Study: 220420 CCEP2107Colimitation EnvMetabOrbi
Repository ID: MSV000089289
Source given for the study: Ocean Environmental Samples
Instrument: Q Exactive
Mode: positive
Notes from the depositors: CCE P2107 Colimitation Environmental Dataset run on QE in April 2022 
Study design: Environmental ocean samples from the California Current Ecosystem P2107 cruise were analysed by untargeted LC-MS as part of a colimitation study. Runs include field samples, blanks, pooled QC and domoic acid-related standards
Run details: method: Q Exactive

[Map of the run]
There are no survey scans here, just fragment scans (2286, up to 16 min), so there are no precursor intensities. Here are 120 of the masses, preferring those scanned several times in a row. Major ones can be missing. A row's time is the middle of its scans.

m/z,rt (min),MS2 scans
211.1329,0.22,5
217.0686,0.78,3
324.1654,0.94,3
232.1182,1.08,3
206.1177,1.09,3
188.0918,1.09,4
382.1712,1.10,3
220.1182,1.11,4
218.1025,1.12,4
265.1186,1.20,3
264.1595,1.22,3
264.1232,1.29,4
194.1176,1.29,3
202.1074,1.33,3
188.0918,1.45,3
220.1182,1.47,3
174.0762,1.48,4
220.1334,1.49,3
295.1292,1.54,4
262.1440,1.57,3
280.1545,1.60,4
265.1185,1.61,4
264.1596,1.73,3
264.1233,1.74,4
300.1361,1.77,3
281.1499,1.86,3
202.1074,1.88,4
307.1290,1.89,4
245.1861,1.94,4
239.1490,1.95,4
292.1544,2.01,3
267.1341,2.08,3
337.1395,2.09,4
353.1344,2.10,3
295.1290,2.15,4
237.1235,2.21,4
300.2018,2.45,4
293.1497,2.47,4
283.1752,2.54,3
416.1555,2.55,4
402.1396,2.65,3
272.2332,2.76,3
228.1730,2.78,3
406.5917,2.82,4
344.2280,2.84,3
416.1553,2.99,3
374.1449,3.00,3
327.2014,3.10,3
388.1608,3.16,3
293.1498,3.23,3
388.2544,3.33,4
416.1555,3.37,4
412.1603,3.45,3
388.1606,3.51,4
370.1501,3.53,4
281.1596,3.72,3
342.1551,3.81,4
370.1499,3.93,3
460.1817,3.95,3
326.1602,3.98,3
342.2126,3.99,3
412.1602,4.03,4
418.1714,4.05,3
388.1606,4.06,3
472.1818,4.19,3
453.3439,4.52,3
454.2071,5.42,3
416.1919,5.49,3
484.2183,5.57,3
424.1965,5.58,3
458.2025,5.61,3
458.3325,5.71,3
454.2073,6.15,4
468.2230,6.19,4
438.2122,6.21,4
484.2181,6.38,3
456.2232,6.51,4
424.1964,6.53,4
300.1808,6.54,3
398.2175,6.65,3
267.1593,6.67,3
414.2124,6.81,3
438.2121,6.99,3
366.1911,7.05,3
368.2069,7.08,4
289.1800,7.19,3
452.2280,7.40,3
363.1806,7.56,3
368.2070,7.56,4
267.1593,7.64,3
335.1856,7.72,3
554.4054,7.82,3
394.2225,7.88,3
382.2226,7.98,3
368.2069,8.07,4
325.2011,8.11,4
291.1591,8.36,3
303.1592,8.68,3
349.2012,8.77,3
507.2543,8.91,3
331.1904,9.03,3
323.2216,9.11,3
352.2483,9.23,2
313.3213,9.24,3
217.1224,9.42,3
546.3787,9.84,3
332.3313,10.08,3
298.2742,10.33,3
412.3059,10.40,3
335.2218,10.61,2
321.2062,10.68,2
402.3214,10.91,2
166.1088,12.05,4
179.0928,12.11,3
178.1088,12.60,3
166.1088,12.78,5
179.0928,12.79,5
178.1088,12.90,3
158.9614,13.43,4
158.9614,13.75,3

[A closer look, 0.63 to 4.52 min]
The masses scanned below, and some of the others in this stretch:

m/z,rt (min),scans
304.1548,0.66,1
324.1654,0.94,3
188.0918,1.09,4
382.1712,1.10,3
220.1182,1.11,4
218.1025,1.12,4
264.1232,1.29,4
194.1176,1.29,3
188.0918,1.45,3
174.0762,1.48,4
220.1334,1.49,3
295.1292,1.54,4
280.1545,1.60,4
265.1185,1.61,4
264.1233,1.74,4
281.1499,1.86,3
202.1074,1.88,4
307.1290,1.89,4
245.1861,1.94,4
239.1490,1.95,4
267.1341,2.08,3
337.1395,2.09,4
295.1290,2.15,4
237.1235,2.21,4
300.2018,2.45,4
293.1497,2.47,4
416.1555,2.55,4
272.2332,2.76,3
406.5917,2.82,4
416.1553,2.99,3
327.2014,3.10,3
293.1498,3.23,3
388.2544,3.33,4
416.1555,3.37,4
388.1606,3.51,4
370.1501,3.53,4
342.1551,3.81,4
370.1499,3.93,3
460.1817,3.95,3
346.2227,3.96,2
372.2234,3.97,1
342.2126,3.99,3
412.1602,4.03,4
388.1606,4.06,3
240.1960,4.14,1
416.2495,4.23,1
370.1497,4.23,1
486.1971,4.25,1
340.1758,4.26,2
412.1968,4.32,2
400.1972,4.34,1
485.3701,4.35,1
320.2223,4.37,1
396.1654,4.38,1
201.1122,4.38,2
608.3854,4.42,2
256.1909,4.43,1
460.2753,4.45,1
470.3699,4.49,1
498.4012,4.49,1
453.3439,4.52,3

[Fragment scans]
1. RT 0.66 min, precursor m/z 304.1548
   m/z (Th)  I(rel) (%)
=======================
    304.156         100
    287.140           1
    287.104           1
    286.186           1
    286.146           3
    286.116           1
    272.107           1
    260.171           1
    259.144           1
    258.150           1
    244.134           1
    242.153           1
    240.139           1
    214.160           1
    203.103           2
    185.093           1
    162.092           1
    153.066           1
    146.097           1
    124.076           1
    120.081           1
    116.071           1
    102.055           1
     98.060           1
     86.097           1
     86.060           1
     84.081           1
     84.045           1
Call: Best ion formula, uncertain: C17H22NO4+.
Annotated peaks:
  84.045 C4H6NO+
  84.081 C5H10N+
  86.060 C4H8NO+
  86.097 C5H12N+
  98.060 C5H8NO+
  102.055 C4H8NO2+
  116.071 C5H10NO2+ loss of C12H12O2
  120.081 C8H10N+ loss of C9H12O4
  124.076 C7H10NO+ loss of C10H12O3
  146.097 C10H12N+ loss of C7H10O4
  162.092 C10H12NO+ loss of C7H10O3
  214.160 C15H20N+ loss of C2H2O4
  240.139 C16H18NO+ loss of CH2O2 + H2O
  242.153 C16H20NO+ loss of CH2O3
  244.134 C15H18NO2+ loss of C2H4O2
  258.150 C16H20NO2+ loss of CH2O2
  304.156 precursor

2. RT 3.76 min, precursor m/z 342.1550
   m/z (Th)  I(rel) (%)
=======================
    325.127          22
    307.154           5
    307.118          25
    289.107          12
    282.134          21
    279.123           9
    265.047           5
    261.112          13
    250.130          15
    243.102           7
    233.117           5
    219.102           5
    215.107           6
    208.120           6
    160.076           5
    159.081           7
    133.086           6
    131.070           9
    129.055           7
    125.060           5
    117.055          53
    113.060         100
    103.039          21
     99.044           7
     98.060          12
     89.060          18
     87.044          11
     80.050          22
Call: Composition C16H24NO7+; not identified further.
Annotated peaks:
  87.044 C4H7O2+
  89.060 C4H9O2+
  99.044 C5H7O2+
  103.039 C4H7O3+
  113.060 C6H9O2+
  117.055 C5H9O3+
  125.060 C7H9O2+
  129.055 C6H9O3+
  131.070 C6H11O3+
  133.086 C6H13O3+
  159.081 C11H11O+ loss of C5H13NO6
  160.076 C10H10NO+ loss of C6H14O6
  215.107 C14H15O2+
  219.102 C13H15O3+ loss of C3H9NO4
  233.117 C14H17O3+ loss of C2H7NO4
  243.102 C15H15O3+
  261.112 C15H17O4+
  279.123 C15H19O5+ loss of CH5NO2
  282.134 C14H20NO5+ loss of C2H4O2
  289.107 C16H17O5+ loss of 2 H2O + NH3
  307.118 C16H19O6+ loss of H2O + NH3

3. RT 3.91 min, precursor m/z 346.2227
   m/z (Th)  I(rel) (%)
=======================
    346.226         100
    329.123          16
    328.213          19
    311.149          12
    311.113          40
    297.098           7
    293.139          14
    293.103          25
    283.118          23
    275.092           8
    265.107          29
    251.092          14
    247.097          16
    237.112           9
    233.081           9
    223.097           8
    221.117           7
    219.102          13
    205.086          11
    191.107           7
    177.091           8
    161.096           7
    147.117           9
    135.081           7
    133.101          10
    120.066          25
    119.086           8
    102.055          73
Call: Precursor loses H2O to 328.213. Small ions: 135.081 C9H11O+, 133.101 C10H13+, 120.066 C4H10NO3+, 119.086 C9H11+, 102.055 C4H8NO2+.

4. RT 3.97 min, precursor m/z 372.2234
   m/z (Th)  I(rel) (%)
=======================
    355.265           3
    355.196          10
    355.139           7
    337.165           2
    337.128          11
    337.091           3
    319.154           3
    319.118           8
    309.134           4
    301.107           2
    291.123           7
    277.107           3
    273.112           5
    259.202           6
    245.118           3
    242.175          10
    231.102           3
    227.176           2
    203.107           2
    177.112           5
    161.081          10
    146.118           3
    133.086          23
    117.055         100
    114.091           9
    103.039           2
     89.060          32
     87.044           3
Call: [M+NH4]+ of C15H30O9; a weak lead is COC(=O)COCCOCCOCCOCCOCCOCCO or something close to it.
Candidates for C15H30O9 [M+NH4]+, with the chance of each:
  0.17 COC(=O)COCCOCCOCCOCCOCCOCCO
  0.04 O=C(O)CCOCCOCCOCCOCCOCCOCCO
  0.79 something else
Annotated peaks:
  89.060 C4H9O2+
  117.055 C5H9O3+
  133.086 C6H13O3+
  161.081 C7H13O4+
  177.112 C8H17O4+ loss of C7H17NO5
  242.175 C13H24NO3+
  355.196 C15H31O9+ loss of NH3

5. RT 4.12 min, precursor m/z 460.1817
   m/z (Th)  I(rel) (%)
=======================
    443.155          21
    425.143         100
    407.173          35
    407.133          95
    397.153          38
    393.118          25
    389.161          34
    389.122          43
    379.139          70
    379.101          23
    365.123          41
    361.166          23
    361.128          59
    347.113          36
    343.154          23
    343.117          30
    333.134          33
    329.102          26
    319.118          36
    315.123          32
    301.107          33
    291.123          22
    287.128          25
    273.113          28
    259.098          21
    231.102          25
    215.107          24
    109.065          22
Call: Likely formula C20H26O11 ([M+NH4]+, ion C20H30NO11+).
Annotated peaks:
  109.065 C7H9O+
  215.107 C14H15O2+
  231.102 C14H15O3+
  287.128 C17H19O4+
  291.123 C16H19O5+ loss of C4H11NO6
  301.107 C17H17O5+
  315.123 C18H19O5+
  319.118 C17H19O6+
  329.102 C18H17O6+
  333.134 C18H21O6+
  343.117 C19H19O6+
  347.113 C18H19O7+
  361.128 C19H21O7+
  365.123 C18H21O8+
  379.139 C19H23O8+
  393.118 C19H21O9+
  407.133 C20H23O9+ loss of 2 H2O + NH3
  443.155 C20H27O11+ loss of NH3

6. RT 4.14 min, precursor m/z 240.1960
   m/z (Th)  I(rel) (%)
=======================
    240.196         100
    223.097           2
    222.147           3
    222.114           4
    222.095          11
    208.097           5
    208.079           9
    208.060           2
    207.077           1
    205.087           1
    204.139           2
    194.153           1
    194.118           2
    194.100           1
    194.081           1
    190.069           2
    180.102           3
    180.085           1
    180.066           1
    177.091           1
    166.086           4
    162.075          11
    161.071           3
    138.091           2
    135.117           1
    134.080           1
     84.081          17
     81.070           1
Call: Best ion formula, uncertain: C14H26NO2+. This spectrum alone may not be enough to confirm it.

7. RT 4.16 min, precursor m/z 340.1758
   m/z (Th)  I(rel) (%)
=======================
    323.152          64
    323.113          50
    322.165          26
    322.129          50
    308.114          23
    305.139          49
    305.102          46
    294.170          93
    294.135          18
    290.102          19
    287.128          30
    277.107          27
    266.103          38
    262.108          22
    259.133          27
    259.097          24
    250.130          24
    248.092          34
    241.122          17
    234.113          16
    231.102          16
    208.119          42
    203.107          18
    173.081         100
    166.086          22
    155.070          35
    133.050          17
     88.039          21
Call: Precursor loses H2O to 322.165, H2O + NH3 to 305.139, CH2O2 to 294.170, C2H6O to 294.135. Small ions: 173.081 C8H13O4+, 155.070 C8H11O3+, 133.050 C5H9O4+, 88.039 C3H6NO2+.

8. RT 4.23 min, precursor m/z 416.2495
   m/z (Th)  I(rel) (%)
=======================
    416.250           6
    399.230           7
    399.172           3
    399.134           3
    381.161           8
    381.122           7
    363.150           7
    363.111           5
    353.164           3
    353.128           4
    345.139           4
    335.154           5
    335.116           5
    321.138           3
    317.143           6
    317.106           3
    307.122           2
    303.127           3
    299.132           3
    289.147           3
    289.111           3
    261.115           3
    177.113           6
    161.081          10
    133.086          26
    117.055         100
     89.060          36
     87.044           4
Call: [M+NH4]+ of C17H34O10; a weak lead is COC(=O)COCCOCCOCCOCCOCCOCCOCCO or something close to it.
Candidates for C17H34O10 [M+NH4]+, with the chance of each:
  0.38 COC(=O)COCCOCCOCCOCCOCCOCCOCCO
  0.62 something else
Annotated peaks:
  89.060 C4H9O2+
  117.055 C5H9O3+
  133.086 C6H13O3+
  161.081 C7H13O4+
  177.113 C8H17O4+
  416.250 precursor

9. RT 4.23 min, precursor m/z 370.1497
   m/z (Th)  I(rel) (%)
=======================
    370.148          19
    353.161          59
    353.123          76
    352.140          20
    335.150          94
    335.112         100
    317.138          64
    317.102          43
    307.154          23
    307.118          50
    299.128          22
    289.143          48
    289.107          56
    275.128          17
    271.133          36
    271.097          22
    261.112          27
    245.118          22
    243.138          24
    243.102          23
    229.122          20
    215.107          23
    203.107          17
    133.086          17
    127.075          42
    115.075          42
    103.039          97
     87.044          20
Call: Likely formula C17H20O8 ([M+NH4]+, ion C17H24NO8+).
Annotated peaks:
  87.044 C4H7O2+
  103.039 C4H7O3+
  115.075 C6H11O2+
  127.075 C7H11O2+
  133.086 C6H13O3+
  203.107 C13H15O2+ loss of C4H9NO6
  215.107 C14H15O2+ loss of C3H9NO6
  229.122 C15H17O2+ loss of C2H7NO6
  243.102 C15H15O3+
  243.138 C16H19O2+ loss of CH5NO6
  245.118 C15H17O3+ loss of C2H7NO5
  261.112 C15H17O4+ loss of C2H7NO4
  271.097 C16H15O4+
  275.128 C16H19O4+ loss of CH5NO4
  289.107 C16H17O5+
  307.118 C16H19O6+ loss of CH5NO2
  317.102 C17H17O6+ loss of 2 H2O + NH3
  335.112 C17H19O7+ loss of H2O + NH3
  352.140 C17H22NO7+ loss of H2O
  353.123 C17H21O8+ loss of NH3
  370.148 precursor

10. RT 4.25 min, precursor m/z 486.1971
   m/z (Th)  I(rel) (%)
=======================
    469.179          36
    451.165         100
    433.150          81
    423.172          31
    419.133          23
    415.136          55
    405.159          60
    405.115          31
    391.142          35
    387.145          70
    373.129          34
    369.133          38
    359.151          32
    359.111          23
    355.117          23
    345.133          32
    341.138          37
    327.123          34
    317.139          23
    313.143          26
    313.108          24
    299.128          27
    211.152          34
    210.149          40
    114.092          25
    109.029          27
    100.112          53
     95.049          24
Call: Composition C22H32NO11+; not identified further.
Annotated peaks:
  95.049 C6H7O+
  109.029 C6H5O2+
  210.149 C12H20NO2+
  313.143 C19H21O4+
  317.139 C18H21O5+ loss of C4H11NO6
  327.123 C19H19O5+
  341.138 C20H21O5+
  345.133 C19H21O6+
  355.117 C20H19O6+
  369.133 C21H21O6+
  373.129 C20H21O7+
  387.145 C21H23O7+
  419.133 C21H23O9+
  433.150 C22H25O9+ loss of 2 H2O + NH3

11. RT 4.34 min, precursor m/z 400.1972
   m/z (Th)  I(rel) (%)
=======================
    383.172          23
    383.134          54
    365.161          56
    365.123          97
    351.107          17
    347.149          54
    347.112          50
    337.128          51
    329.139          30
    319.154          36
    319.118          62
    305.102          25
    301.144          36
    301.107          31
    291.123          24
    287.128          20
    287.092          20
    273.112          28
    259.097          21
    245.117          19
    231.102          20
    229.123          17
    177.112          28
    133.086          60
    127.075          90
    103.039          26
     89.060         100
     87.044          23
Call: Likely formula C19H26O8 ([M+NH4]+, ion C19H30NO8+). This scan alone may not settle the call.
Annotated peaks:
  87.044 C4H7O2+
  89.060 C4H9O2+
  103.039 C4H7O3+
  127.075 C7H11O2+
  133.086 C6H13O3+
  177.112 C8H17O4+
  273.112 C16H17O4+
  287.092 C16H15O5+
  287.128 C17H19O4+
  291.123 C16H19O5+
  301.107 C17H17O5+
  301.144 C18H21O4+
  305.102 C16H17O6+
  319.118 C17H19O6+
  319.154 C18H23O5+
  329.139 C19H21O5+
  337.128 C17H21O7+
  347.149 C19H23O6+ loss of 2 H2O + NH3
  365.161 C19H25O7+ loss of H2O + NH3

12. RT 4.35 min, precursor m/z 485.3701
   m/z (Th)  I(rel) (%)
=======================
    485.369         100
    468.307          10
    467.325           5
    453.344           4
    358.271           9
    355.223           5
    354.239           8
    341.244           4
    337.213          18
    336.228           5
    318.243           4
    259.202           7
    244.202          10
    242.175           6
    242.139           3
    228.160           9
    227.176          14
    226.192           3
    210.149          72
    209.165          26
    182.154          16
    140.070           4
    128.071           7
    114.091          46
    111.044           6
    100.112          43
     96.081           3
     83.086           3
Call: Likely formula C25H48N4O5 ([M+H]+, ion C25H49N4O5+). This scan alone may not settle the call.
Annotated peaks:
  83.086 C6H11+
  96.081 C6H10N+
  100.112 C6H14N+
  111.044 C6H7O2+
  114.091 C6H12NO+
  128.071 C6H10NO2+
  140.070 C7H10NO2+
  182.154 C11H20NO+
  209.165 C12H21N2O+
  210.149 C12H20NO2+
  226.192 C12H24N3O+
  227.176 C12H23N2O2+
  228.160 C12H22NO3+
  242.139 C12H20NO4+
  242.175 C13H24NO3+
  244.202 C12H26N3O2+
  259.202 C13H27N2O3+
  341.244 C18H33N2O4+ loss of C7H16N2O
  354.239 C18H32N3O4+ loss of C7H17NO
  355.223 C18H31N2O5+ loss of C7H18N2
  358.271 C18H36N3O4+ loss of C7H13NO
  453.344 C24H45N4O4+ loss of CH4O
  485.369 precursor

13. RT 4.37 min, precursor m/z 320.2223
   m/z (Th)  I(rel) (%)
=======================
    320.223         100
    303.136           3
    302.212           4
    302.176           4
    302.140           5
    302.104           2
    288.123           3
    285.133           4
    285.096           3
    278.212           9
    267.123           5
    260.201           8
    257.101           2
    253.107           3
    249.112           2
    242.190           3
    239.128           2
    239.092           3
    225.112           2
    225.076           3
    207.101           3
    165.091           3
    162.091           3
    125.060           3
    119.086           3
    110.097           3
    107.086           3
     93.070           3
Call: Composition C19H30NO3+; not identified further.
Annotated peaks:
  93.070 C7H9+
  107.086 C8H11+
  110.097 C7H12N+
  119.086 C9H11+
  125.060 C7H9O2+ loss of C12H21NO
  162.091 C10H12NO+ loss of C9H18O2
  165.091 C10H13O2+ loss of C9H17NO
  207.101 C12H15O3+ loss of C7H15N
  242.190 C17H24N+ loss of C2H6O3
  260.201 C17H26NO+ loss of C2H4O2
  278.212 C17H28NO2+ loss of C2H2O
  302.212 C19H28NO2+ loss of H2O
  320.223 precursor

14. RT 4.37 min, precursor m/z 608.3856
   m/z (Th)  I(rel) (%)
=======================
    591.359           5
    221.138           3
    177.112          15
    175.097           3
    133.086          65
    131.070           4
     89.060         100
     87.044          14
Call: C26H54O14, [M+NH4]+: HO-PEG13-OH or an isomer (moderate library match). OCCOCCOCCOCCOCCOCCOCCOCCOCCOCCOCCOCCOCCO.
Annotated peaks:
  87.044 C4H7O2+
  89.060 C4H9O2+
  133.086 C6H13O3+
  177.112 C8H17O4+
  221.138 C10H21O5+

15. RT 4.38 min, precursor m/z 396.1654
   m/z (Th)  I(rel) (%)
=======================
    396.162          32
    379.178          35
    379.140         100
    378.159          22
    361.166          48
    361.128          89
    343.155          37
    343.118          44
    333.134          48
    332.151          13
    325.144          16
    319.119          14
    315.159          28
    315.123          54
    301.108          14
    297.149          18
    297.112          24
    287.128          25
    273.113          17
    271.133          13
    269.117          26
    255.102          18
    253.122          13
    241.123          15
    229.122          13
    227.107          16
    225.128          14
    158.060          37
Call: Composition C19H26NO8+; not identified further.
Annotated peaks:
  158.060 C10H8NO+
  225.128 C16H17O+ loss of C3H9NO7
  227.107 C15H15O2+ loss of C4H11NO6
  229.122 C15H17O2+ loss of C4H9NO6
  241.123 C16H17O2+ loss of C3H9NO6
  253.122 C17H17O2+
  255.102 C16H15O3+
  269.117 C17H17O3+
  271.133 C17H19O3+ loss of C2H7NO5
  273.113 C16H17O4+ loss of C3H9NO4
  287.128 C17H19O4+ loss of C2H7NO4
  297.112 C18H17O4+
  301.108 C17H17O5+
  315.123 C18H19O5+
  333.134 C18H21O6+ loss of CH5NO2
  343.118 C19H19O6+ loss of 2 H2O + NH3
  361.128 C19H21O7+ loss of H2O + NH3
  379.140 C19H23O8+ loss of NH3
  396.162 precursor

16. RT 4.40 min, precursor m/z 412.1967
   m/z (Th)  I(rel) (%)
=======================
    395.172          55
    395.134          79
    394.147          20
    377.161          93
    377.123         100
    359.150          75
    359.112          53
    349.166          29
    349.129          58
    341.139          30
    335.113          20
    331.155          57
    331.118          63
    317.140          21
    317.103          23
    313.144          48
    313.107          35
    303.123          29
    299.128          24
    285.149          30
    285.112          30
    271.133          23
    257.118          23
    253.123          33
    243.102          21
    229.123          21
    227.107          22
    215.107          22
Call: Likely formula C20H26O8 ([M+NH4]+, ion C20H30NO8+).
Annotated peaks:
  215.107 C14H15O2+ loss of C6H15NO6
  229.123 C15H17O2+ loss of C5H13NO6
  253.123 C17H17O2+
  271.133 C17H19O3+
  285.112 C17H17O4+
  285.149 C18H21O3+
  299.128 C18H19O4+
  303.123 C17H19O5+
  313.107 C18H17O5+
  313.144 C19H21O4+
  317.103 C17H17O6+
  317.140 C18H21O5+
  331.118 C18H19O6+
  331.155 C19H23O5+
  335.113 C17H19O7+
  341.139 C20H21O5+
  349.129 C18H21O7+
  349.166 C19H25O6+ loss of CH5NO2
  359.150 C20H23O6+ loss of 2 H2O + NH3
  377.161 C20H25O7+ loss of H2O + NH3

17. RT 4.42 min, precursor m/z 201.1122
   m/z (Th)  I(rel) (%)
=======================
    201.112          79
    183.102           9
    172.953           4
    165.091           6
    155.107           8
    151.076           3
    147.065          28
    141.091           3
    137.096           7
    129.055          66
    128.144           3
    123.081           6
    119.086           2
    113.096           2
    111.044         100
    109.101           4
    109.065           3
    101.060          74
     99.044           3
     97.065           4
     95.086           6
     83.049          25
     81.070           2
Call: Composition C10H17O4+; not identified further.
Annotated peaks:
  83.049 C5H7O+ loss of C5H10O3
  95.086 C7H11+ loss of C3H6O4
  97.065 C6H9O+ loss of C4H8O3
  101.060 C5H9O2+ loss of C5H8O2
  111.044 C6H7O2+ loss of C4H10O2
  123.081 C8H11O+ loss of C2H6O3
  129.055 C6H9O3+ loss of C4H8O
  137.096 C9H13O+ loss of CH2O2 + H2O
  147.065 C6H11O4+ loss of C4H6
  155.107 C9H15O2+ loss of CH2O2
  165.091 C10H13O2+ loss of 2 H2O
  183.102 C10H15O3+ loss of H2O
  201.112 precursor

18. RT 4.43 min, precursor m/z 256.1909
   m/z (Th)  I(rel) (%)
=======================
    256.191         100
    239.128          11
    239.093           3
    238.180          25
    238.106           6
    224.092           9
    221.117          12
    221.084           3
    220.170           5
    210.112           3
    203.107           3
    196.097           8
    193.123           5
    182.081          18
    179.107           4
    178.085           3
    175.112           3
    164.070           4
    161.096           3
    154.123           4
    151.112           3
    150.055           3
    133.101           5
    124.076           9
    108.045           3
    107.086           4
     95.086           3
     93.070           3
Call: Best ion formula, uncertain: C14H26NO3+.

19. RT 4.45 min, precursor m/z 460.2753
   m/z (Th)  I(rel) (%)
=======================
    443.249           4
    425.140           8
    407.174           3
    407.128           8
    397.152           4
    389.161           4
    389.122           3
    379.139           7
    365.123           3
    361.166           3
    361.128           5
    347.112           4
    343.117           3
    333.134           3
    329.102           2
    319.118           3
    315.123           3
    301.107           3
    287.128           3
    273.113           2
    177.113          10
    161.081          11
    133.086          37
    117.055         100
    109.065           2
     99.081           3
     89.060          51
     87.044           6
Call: Likely formula C19H38O11 ([M+NH4]+, ion C19H42NO11+).
Candidates for C19H38O11 [M+NH4]+, with the chance of each:
  0.23 COC(=O)COCCOCCOCCOCCOCCOCCOCCOCCO
  0.07 O=C(O)CCOCCOCCOCCOCCOCCOCCOCCOCCO
  0.70 something else
Annotated peaks:
  87.044 C4H7O2+
  89.060 C4H9O2+
  117.055 C5H9O3+
  133.086 C6H13O3+
  161.081 C7H13O4+
  177.113 C8H17O4+
  443.249 C19H39O11+ loss of NH3

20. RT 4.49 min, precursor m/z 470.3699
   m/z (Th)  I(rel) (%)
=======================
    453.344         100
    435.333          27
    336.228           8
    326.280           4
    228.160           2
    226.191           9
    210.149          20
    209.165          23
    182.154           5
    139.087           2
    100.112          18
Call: Tentatively O=C1CCCCC(=O)NCCCCCCNC(=O)CCCCC(=O)NCCCCCCN1 (C24H44N4O4, [M+NH4]+).
Candidates for C24H44N4O4 [M+NH4]+, with the chance of each:
  0.68 O=C1CCCCC(=O)NCCCCCCNC(=O)CCCCC(=O)NCCCCCCN1
  0.32 something else
Annotated peaks:
  100.112 C6H14N+
  182.154 C11H20NO+
  209.165 C12H21N2O+
  210.149 C12H20NO2+
  226.191 C12H24N3O+
  435.333 C24H43N4O3+ loss of H2O + NH3
  453.344 C24H45N4O4+ loss of NH3

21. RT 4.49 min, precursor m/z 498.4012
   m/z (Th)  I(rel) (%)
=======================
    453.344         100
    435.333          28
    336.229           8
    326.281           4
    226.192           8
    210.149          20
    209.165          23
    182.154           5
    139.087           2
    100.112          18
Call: Precursor loses C2H7N to 453.344. Small ions: 100.112 C6H14N+.

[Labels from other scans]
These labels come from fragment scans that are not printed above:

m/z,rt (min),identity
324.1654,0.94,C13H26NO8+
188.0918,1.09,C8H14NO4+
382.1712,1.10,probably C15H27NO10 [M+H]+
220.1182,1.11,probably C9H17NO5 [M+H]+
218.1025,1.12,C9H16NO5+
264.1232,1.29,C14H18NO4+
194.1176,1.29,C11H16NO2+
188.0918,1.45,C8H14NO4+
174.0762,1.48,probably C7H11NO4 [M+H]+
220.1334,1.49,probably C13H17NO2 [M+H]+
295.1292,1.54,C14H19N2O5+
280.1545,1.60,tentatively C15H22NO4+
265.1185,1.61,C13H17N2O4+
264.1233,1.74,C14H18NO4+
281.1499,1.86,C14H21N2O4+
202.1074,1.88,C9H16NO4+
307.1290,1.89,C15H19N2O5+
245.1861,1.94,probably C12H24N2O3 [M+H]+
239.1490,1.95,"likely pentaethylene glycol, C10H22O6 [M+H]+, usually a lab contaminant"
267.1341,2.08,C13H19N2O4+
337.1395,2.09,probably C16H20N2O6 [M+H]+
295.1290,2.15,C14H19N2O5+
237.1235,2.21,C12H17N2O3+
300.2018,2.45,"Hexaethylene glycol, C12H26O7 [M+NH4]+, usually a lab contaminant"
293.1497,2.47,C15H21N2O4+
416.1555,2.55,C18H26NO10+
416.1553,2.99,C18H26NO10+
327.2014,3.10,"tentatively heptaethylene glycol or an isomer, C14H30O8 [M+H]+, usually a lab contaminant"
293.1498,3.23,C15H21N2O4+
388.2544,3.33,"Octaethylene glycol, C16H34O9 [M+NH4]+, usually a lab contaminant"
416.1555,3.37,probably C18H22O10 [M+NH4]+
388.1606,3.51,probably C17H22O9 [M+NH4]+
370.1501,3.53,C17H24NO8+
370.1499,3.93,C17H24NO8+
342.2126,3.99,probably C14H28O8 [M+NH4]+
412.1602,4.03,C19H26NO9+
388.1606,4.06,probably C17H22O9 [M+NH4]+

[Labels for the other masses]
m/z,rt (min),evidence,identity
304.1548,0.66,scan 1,tentatively C17H22NO4+
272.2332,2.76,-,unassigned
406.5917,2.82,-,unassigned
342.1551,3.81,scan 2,C16H24NO7+
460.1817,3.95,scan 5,probably C20H26O11 [M+NH4]+
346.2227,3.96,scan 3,unassigned
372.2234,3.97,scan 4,"tentatively COC(=O)COCCOCCOCCOCCOCCOCCO or an isomer, C15H30O9 [M+NH4]+, usually a lab contaminant"
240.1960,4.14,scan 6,tentatively C14H26NO2+
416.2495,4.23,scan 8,"tentatively COC(=O)COCCOCCOCCOCCOCCOCCOCCO or an isomer, C17H34O10 [M+NH4]+, usually a lab contaminant"
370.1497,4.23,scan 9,probably C17H20O8 [M+NH4]+
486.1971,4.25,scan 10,C22H32NO11+
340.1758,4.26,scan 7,unassigned
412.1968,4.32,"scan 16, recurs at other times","probably C20H26O8 [M+NH4]+ (perhaps background, or a peak's tail)"
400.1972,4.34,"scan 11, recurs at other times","probably C19H26O8 [M+NH4]+ (perhaps background, or a peak's tail)"
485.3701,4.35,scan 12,probably C25H48N4O5 [M+H]+
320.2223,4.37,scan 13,C19H30NO3+
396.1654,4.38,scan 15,C19H26NO8+
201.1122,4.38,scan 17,C10H17O4+
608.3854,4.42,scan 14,"tentatively HO-PEG13-OH or an isomer, C26H54O14 [M+NH4]+, usually a lab contaminant"
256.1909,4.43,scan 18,tentatively C14H26NO3+
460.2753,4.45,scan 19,"probably C19H38O11 [M+NH4]+, in a PEG-type series, so probably a contaminant"
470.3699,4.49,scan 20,"tentatively O=C1CCCCC(=O)NCCCCCCNC(=O)CCCCC(=O)NCCCCCCN1, C24H44N4O4 [M+NH4]+, usually a lab contaminant"
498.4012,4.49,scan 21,unassigned
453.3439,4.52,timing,"probably [M+H]+ of the molecule that gives 470.3699 (tentatively O=C1CCCCC(=O)NCCCCCCNC(=O)CCCCC(=O)NCCCCCCN1), usually a lab contaminant"

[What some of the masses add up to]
- At 4.49 min, 2 masses probably come from one molecule, tentatively O=C1CCCCC(=O)NCCCCCCNC(=O)CCCCC(=O)NCCCCCCN1 (C24H44N4O4), usually a lab contaminant: 470.3699 [M+NH4]+ and 453.3439 [M+H]+.